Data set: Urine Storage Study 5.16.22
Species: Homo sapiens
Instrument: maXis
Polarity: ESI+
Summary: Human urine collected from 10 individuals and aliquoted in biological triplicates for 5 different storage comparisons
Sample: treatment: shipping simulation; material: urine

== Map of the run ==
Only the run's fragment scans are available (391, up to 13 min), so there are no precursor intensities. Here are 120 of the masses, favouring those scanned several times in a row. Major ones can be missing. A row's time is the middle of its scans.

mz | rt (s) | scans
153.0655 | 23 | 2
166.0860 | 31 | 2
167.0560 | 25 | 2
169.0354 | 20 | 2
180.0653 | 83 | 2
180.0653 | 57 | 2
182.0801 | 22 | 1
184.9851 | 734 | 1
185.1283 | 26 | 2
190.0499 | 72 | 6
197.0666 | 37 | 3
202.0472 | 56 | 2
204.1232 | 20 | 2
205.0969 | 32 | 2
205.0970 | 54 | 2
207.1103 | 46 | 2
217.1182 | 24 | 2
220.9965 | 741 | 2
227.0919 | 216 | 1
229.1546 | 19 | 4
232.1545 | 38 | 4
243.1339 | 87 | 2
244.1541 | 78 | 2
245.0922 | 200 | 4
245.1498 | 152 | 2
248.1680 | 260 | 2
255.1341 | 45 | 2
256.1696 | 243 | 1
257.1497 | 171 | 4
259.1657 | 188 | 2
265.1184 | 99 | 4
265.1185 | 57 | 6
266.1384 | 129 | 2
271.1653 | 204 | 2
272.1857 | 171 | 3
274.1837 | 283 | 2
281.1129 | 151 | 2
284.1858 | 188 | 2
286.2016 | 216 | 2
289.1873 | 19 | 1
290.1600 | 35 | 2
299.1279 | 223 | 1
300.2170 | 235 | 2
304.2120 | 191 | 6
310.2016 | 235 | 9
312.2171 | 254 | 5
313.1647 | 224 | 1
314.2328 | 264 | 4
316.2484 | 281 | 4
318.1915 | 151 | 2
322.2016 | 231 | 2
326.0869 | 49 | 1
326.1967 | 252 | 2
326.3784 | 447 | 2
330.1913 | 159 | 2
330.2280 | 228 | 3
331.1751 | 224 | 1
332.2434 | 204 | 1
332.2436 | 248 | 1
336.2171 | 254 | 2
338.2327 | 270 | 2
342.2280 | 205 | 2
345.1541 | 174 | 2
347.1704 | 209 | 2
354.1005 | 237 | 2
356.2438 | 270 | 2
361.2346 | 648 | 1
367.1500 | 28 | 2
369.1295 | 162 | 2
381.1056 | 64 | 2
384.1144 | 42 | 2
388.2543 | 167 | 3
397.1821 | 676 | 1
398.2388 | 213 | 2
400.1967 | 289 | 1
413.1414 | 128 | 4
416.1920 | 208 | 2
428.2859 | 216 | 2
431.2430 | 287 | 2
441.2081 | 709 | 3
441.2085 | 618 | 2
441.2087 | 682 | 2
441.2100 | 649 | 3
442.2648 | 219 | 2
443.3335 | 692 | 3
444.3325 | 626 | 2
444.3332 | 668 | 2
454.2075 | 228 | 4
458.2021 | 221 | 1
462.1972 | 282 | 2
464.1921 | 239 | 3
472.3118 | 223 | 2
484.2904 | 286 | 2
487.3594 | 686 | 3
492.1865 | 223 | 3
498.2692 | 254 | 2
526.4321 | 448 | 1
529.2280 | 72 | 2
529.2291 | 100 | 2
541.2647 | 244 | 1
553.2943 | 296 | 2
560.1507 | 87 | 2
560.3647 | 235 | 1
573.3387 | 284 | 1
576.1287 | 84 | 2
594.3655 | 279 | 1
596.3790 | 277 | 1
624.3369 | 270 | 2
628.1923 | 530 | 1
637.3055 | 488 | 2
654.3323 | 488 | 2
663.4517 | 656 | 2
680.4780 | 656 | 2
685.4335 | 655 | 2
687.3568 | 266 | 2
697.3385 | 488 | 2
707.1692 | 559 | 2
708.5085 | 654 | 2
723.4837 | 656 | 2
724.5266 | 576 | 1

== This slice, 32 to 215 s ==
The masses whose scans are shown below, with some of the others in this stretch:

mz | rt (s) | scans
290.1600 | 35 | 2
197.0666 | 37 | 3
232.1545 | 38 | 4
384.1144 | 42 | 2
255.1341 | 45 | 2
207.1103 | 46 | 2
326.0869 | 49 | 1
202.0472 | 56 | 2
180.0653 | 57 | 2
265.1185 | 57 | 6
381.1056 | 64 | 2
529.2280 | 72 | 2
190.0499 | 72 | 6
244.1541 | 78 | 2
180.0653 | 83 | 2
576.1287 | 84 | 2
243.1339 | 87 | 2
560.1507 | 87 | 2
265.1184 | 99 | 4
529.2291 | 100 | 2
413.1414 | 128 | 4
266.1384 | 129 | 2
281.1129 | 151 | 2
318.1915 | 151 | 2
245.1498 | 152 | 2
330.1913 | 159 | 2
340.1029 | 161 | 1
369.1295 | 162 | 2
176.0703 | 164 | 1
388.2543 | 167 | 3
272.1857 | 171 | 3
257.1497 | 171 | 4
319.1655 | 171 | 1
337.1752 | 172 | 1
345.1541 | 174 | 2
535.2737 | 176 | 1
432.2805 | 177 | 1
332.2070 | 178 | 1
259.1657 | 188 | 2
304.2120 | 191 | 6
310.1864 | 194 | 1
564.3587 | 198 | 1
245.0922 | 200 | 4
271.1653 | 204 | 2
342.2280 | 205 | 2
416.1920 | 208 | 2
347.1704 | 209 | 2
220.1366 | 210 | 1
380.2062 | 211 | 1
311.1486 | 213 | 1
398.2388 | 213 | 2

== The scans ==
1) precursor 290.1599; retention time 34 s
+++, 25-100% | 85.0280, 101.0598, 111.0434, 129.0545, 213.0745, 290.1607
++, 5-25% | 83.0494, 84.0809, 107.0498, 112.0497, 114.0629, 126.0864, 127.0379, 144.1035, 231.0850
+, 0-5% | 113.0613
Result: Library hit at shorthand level: CAR 6:1;O2 | C13H23NO6 | [M+H]+. The places of the oxygens and of any double bond are not determined.
Peak assignments: 83.0494: C5H7O+ | 85.0280: C4H5O2+ | 101.0598: C5H9O2+ | 111.0434: C6H7O2+ | 129.0545: C6H9O3+ | 213.0745: C10H13O5+ | 231.0850: C10H15O6+ | 290.1607: precursor

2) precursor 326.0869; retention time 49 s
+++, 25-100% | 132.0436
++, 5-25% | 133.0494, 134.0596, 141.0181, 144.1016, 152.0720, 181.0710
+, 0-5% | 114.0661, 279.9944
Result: The ion is C14H16NO8+. (p = 0.95).
Peak assignments: 132.0436: C8H6NO+ | 134.0596: C8H8NO+ | 141.0181: C6H5O4+

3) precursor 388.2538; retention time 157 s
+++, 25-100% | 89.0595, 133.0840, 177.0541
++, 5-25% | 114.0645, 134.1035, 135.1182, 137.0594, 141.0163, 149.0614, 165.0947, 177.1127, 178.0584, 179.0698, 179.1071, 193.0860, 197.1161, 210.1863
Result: Tentatively Octaethylene glycol, OCCOCCOCCOCCOCCOCCOCCOCCO (C16H34O9, [M+NH4]+). (p = 0.66). Likely class: Organooxygen compounds.
Structure candidates for C16H34O9 [M+NH4]+, most likely first: Octaethylene glycol, OCCOCCOCCOCCOCCOCCOCCOCCO 0.66 | other 0.34
Peak assignments: 89.0595: C4H9O2+ | 137.0594: C8H9O2+ | 177.0541: C10H9O3+ | 179.0698: C10H11O3+ | 179.1071: C11H15O2+ | 193.0860: C11H13O3+ | 197.1161: C11H17O3+

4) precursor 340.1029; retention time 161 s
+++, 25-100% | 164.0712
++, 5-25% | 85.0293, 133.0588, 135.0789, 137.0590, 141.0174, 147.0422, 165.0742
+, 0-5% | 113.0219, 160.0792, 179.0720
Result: The ion is C15H18NO8+. This scan alone may not settle the call.

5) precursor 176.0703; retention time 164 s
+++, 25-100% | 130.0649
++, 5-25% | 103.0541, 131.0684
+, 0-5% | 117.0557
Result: [M+H]+ of C10H9NO2, probably Indole-3-acetic acid, O=C(O)Cc1c[nH]c2ccccc12. (p = 0.71). Likely class: Indoles and derivatives.
Structure candidates for C10H9NO2 [M+H]+, most likely first: Indole-3-acetic acid, O=C(O)Cc1c[nH]c2ccccc12 0.71 | other 0.29
Peak assignments: 103.0541: C8H7+ | 130.0649: C9H8N+ indolylmethyl (quinolinium)

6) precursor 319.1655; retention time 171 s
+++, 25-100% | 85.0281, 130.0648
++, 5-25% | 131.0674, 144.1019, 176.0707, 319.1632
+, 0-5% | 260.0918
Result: Tentatively C[N+](C)(C)CC(CC(=O)[O-])OC(=O)Cc1c[nH]c2ccccc12 (C17H22N2O4, [M+H]+). (p = 0.64). Likely class: Indoles and derivatives.
Structure candidates for C17H22N2O4 [M+H]+, most likely first: C[N+](C)(C)CC(CC(=O)[O-])OC(=O)Cc1c[nH]c2ccccc12 0.64 | other 0.36
Peak assignments: 85.0281: C4H5O2+ | 130.0648: C9H8N+ | 144.1019: C7H14NO2+ | 176.0707: C10H10NO2+ | 260.0918: C14H14NO4+ | 319.1632: precursor

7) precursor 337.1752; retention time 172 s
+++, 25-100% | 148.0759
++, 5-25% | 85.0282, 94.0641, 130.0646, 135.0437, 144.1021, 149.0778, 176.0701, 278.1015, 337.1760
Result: Tentative composition C17H25N2O5+. (p = 0.66).
Structure candidates for C17H24N2O5 [M+H]+, most likely first: C[N+](C)(C)CC(CC(=O)[O-])OC(=O)CCC(=O)Nc1ccccc1 (in silico) 0.14 | other 0.86
Peak assignments: 85.0282: C4H5O2+ | 94.0641: C6H8N+ | 130.0646: C9H8N+ | 135.0437: C8H7O2+ | 144.1021: C7H14NO2+ | 148.0759: C9H10NO+ | 176.0701: C10H10NO2+ | 278.1015: C14H16NO5+ | 337.1760: precursor

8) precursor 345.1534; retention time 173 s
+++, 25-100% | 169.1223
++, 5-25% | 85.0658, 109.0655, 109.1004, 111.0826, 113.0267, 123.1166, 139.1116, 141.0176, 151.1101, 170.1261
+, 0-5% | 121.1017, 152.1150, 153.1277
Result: C16H25O8+; most likely C16H24O8 as [M+H]+. No structure assigned. (p = 0.96).
Peak assignments: 109.0655: C7H9O+ | 109.1004: C8H13+ | 121.1017: C9H13+ | 123.1166: C9H15+ | 139.1116: C9H15O+ | 141.0176: C6H5O4+ | 153.1277: C10H17O+ | 169.1223: C10H17O2+

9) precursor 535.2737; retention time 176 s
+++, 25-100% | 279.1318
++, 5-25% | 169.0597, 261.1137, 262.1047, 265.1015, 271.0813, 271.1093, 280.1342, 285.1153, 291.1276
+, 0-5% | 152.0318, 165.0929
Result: Tentative composition C24H40N4NaO8+. (p = 0.80). Likely class: Carboxylic acids and derivatives.
Peak assignments: 152.0318: C5H7NNaO3+ | 169.0597: C7H9N2O3+ | 261.1137: C16H13N4+ | 262.1047: C12H17NNaO4+ | 279.1318: C12H20N2NaO4+ | 285.1153: C9H18N4NaO5+ | 291.1276: C8H20N4NaO6+

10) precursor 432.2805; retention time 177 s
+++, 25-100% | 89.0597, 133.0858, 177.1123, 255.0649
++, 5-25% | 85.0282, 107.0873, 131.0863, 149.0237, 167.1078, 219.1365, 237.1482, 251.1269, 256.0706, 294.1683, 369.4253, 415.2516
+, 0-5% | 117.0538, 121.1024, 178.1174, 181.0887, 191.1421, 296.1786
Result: Tentative composition C18H42NO10+. (p = 0.71).
Peak assignments: 85.0282: C4H5O2+ | 89.0597: C4H9O2+ | 117.0538: C5H9O3+ | 133.0858: C6H13O3+ | 149.0237: C8H5O3+ | 177.1123: C8H17O4+ | 191.1421: C13H19O+ | 219.1365: C14H19O2+ | 237.1482: C14H21O3+ | 415.2516: C18H39O10+

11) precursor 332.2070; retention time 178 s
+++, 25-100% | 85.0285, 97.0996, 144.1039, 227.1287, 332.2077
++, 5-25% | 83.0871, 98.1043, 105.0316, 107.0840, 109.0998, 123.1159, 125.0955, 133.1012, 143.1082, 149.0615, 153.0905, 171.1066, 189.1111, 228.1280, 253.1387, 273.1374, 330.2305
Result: The ion is C16H30NO6+. This scan alone may not settle the call.

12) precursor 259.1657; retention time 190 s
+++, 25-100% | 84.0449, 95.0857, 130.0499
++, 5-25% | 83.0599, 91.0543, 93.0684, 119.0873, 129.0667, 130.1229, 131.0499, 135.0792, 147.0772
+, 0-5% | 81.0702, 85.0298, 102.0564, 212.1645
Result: [M+H]+ of C12H22N2O4; a weak lead is 4-methylhexanoylglutamine, CCC(C)CCC(=O)NC(CCC(N)=O)C(=O)O or something close to it. (p = 0.52).
Peak assignments: 81.0702: C6H9+ | 83.0599: C4H7N2+ | 84.0449: C4H6NO+ | 91.0543: C7H7+ | 95.0857: C7H11+ | 130.0499: C5H8NO3+ | 130.1229: C7H16NO+ | 135.0792: C9H11O+

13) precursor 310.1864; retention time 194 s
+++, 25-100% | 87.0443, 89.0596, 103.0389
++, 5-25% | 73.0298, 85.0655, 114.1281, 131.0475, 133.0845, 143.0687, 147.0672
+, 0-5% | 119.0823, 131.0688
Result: Tentatively C=CCOCCOCCOCCOCCOCC(=O)O (C13H24O7, [M+NH4]+). (p = 0.50). Likely class: Carboxylic acids and derivatives.
Structure candidates for C13H24O7 [M+NH4]+, most likely first: C=CCOCCOCCOCCOCCOCC(=O)O 0.50 | C=CCOCCOCCOCCOCCOC(=O)CO (in silico) 0.03 | other 0.47
Peak assignments: 85.0655: C5H9O+ | 87.0443: C4H7O2+ | 89.0596: C4H9O2+ | 103.0389: C4H7O3+

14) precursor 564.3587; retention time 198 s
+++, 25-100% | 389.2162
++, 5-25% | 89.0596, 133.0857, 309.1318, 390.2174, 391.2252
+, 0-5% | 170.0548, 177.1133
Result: The ion is C24H54NO13+. Much of the strong signal is not assigned to this ion.

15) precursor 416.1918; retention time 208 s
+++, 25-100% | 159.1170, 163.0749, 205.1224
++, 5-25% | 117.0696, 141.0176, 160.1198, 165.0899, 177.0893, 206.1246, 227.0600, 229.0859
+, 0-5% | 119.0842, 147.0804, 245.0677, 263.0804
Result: C19H30NO9+; most likely C19H26O9 as [M+NH4]+. No structure assigned. (p = 0.98).
Peak assignments: 117.0696: C9H9+ | 119.0842: C9H11+ | 141.0176: C6H5O4+ | 147.0804: C10H11O+ | 159.1170: C12H15+ | 163.0749: C10H11O2+ | 165.0899: C10H13O2+ | 205.1224: C13H17O2+

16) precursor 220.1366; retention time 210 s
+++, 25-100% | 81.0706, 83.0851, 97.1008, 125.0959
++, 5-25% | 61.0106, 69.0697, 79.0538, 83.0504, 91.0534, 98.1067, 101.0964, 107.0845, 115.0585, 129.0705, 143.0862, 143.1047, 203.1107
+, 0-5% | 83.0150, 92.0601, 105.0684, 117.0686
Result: Tentative composition C10H22NO2S+. This spectrum alone may not be enough to confirm it. (p = 0.80).
Peak assignments: 61.0106: C2H5S+ | 69.0697: C5H9+ | 79.0538: C6H7+ | 81.0706: C6H9+ | 83.0851: C6H11+ | 91.0534: C7H7+ | 97.1008: C7H13+ | 101.0964: C6H13O+ | 107.0845: C8H11+ | 117.0686: C9H9+ | 125.0959: C8H13O+

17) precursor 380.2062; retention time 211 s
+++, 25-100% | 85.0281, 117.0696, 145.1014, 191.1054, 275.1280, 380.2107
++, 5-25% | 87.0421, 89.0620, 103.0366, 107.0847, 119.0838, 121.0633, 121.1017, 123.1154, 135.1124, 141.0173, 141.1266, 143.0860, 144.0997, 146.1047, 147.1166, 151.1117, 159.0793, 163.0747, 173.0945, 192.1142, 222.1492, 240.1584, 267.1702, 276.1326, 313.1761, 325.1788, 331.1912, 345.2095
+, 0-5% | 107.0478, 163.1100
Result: Low-mass fragments fit 151.1117 C10H15O+, 147.1166 C11H15+, 145.1014 C11H13+, 143.0860 C11H11+, 135.1124 C5H15N2O2+, 121.1017 C9H13+, 117.0696 C9H9+, 107.0847 C8H11+, 85.0281 C4H5O2+.

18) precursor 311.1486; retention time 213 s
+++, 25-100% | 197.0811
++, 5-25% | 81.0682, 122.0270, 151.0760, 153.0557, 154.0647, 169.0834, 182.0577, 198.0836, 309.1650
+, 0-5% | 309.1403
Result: The ion is C16H23O6+. This scan alone may not settle the call. (p = 0.96).
Structure candidates for C16H22O6 [M+H]+, most likely first: CC1=C(C(=O)O)OC2OC3(C)CCC4C(C)CCC1C24OO3 0.16 | CC1CCC2C(C3CO3)C(=O)OC3OC4(C)CCC1C32OO4 0.08 | other 0.76
Peak assignments: 182.0577: C9H10O4+• | 197.0811: C10H13O4+

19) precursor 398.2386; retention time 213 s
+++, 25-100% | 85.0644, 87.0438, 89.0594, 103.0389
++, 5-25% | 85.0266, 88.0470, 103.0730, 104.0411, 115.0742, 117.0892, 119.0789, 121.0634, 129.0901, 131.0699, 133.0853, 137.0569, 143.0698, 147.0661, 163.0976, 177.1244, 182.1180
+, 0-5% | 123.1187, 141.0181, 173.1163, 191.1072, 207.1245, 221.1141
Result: Tentatively C=CCOCCOCCOCCOCCOCCOCCOCC(=O)O (C17H32O9, [M+NH4]+). (p = 0.52). Likely class: Carboxylic acids and derivatives.
Structure candidates for C17H32O9 [M+NH4]+, most likely first: C=CCOCCOCCOCCOCCOCCOCCOCC(=O)O 0.52 | other 0.48
Peak assignments: 85.0644: C5H9O+ | 87.0438: C4H7O2+ | 89.0594: C4H9O2+ | 103.0389: C4H7O3+ | 115.0742: C6H11O2+ | 129.0901: C7H13O2+ | 131.0699: C6H11O3+ | 133.0853: C6H13O3+ | 141.0181: C6H5O4+ | 143.0698: C7H11O3+ | 173.1163: C9H17O3+ | 182.1180: C10H16NO2+ | 191.1072: C12H15O2+

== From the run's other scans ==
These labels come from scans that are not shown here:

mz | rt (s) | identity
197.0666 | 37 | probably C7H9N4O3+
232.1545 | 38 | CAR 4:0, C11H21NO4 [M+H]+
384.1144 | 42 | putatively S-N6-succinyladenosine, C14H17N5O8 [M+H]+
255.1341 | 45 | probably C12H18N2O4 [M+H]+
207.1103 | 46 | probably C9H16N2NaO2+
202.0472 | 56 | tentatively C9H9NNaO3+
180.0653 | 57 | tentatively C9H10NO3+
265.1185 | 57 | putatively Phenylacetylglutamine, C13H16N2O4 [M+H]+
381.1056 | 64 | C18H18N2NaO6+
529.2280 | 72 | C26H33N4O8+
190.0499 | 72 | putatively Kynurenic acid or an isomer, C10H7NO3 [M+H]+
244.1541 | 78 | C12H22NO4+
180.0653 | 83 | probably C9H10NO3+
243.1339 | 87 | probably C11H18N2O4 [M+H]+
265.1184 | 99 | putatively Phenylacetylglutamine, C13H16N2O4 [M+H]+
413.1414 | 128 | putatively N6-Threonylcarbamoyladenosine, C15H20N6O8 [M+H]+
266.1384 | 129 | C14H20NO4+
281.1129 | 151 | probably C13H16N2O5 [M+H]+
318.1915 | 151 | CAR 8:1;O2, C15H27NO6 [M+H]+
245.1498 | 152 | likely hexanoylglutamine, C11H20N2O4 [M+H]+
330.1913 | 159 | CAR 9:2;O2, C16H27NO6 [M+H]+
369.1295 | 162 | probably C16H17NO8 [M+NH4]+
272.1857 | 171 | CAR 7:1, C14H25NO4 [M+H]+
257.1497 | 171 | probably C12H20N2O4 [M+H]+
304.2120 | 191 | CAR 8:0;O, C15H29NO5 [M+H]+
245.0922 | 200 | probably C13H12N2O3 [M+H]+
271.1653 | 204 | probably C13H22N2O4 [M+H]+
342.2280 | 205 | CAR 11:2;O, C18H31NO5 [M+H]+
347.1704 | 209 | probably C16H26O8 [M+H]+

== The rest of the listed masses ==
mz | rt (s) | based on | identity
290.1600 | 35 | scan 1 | putatively CAR 6:1;O2, C13H23NO6 [M+H]+
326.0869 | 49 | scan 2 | C14H16NO8+
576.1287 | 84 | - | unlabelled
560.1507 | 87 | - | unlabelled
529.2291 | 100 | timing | probably [2M+H]+ of the molecule that gives 265.1184 (putatively Phenylacetylglutamine)
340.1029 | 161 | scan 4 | probably C15H18NO8+
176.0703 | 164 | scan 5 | likely Indole-3-acetic acid, C10H9NO2 [M+H]+
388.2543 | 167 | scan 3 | tentatively Octaethylene glycol, C16H34O9 [M+NH4]+, usually a lab contaminant
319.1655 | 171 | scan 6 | tentatively C[N+](C)(C)CC(CC(=O)[O-])OC(=O)Cc1c[nH]c2ccccc12, C17H22N2O4 [M+H]+
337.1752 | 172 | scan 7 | tentatively C17H25N2O5+
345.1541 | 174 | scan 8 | probably C16H24O8 [M+H]+
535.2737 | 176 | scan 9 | tentatively C24H40N4NaO8+
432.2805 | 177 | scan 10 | tentatively C18H42NO10+
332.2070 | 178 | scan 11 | probably C16H30NO6+
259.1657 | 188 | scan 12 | tentatively 4-methylhexanoylglutamine or an isomer, C12H22N2O4 [M+H]+
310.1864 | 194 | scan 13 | tentatively C=CCOCCOCCOCCOCCOCC(=O)O, C13H24O7 [M+NH4]+, usually a lab contaminant
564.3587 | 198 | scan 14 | probably C24H54NO13+ (the spectrum may be mixed)
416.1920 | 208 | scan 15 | probably C19H26O9 [M+NH4]+
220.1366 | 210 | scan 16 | tentatively C10H22NO2S+
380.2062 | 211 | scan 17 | unlabelled
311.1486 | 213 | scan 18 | probably C16H23O6+
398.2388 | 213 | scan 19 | tentatively C=CCOCCOCCOCCOCCOCCOCCOCC(=O)O, C17H32O9 [M+NH4]+, usually a lab contaminant

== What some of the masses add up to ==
- At 99 s, 2 masses probably come from one molecule, putatively Phenylacetylglutamine (C13H16N2O4): 265.1184 [M+H]+ and 529.2291 [2M+H]+.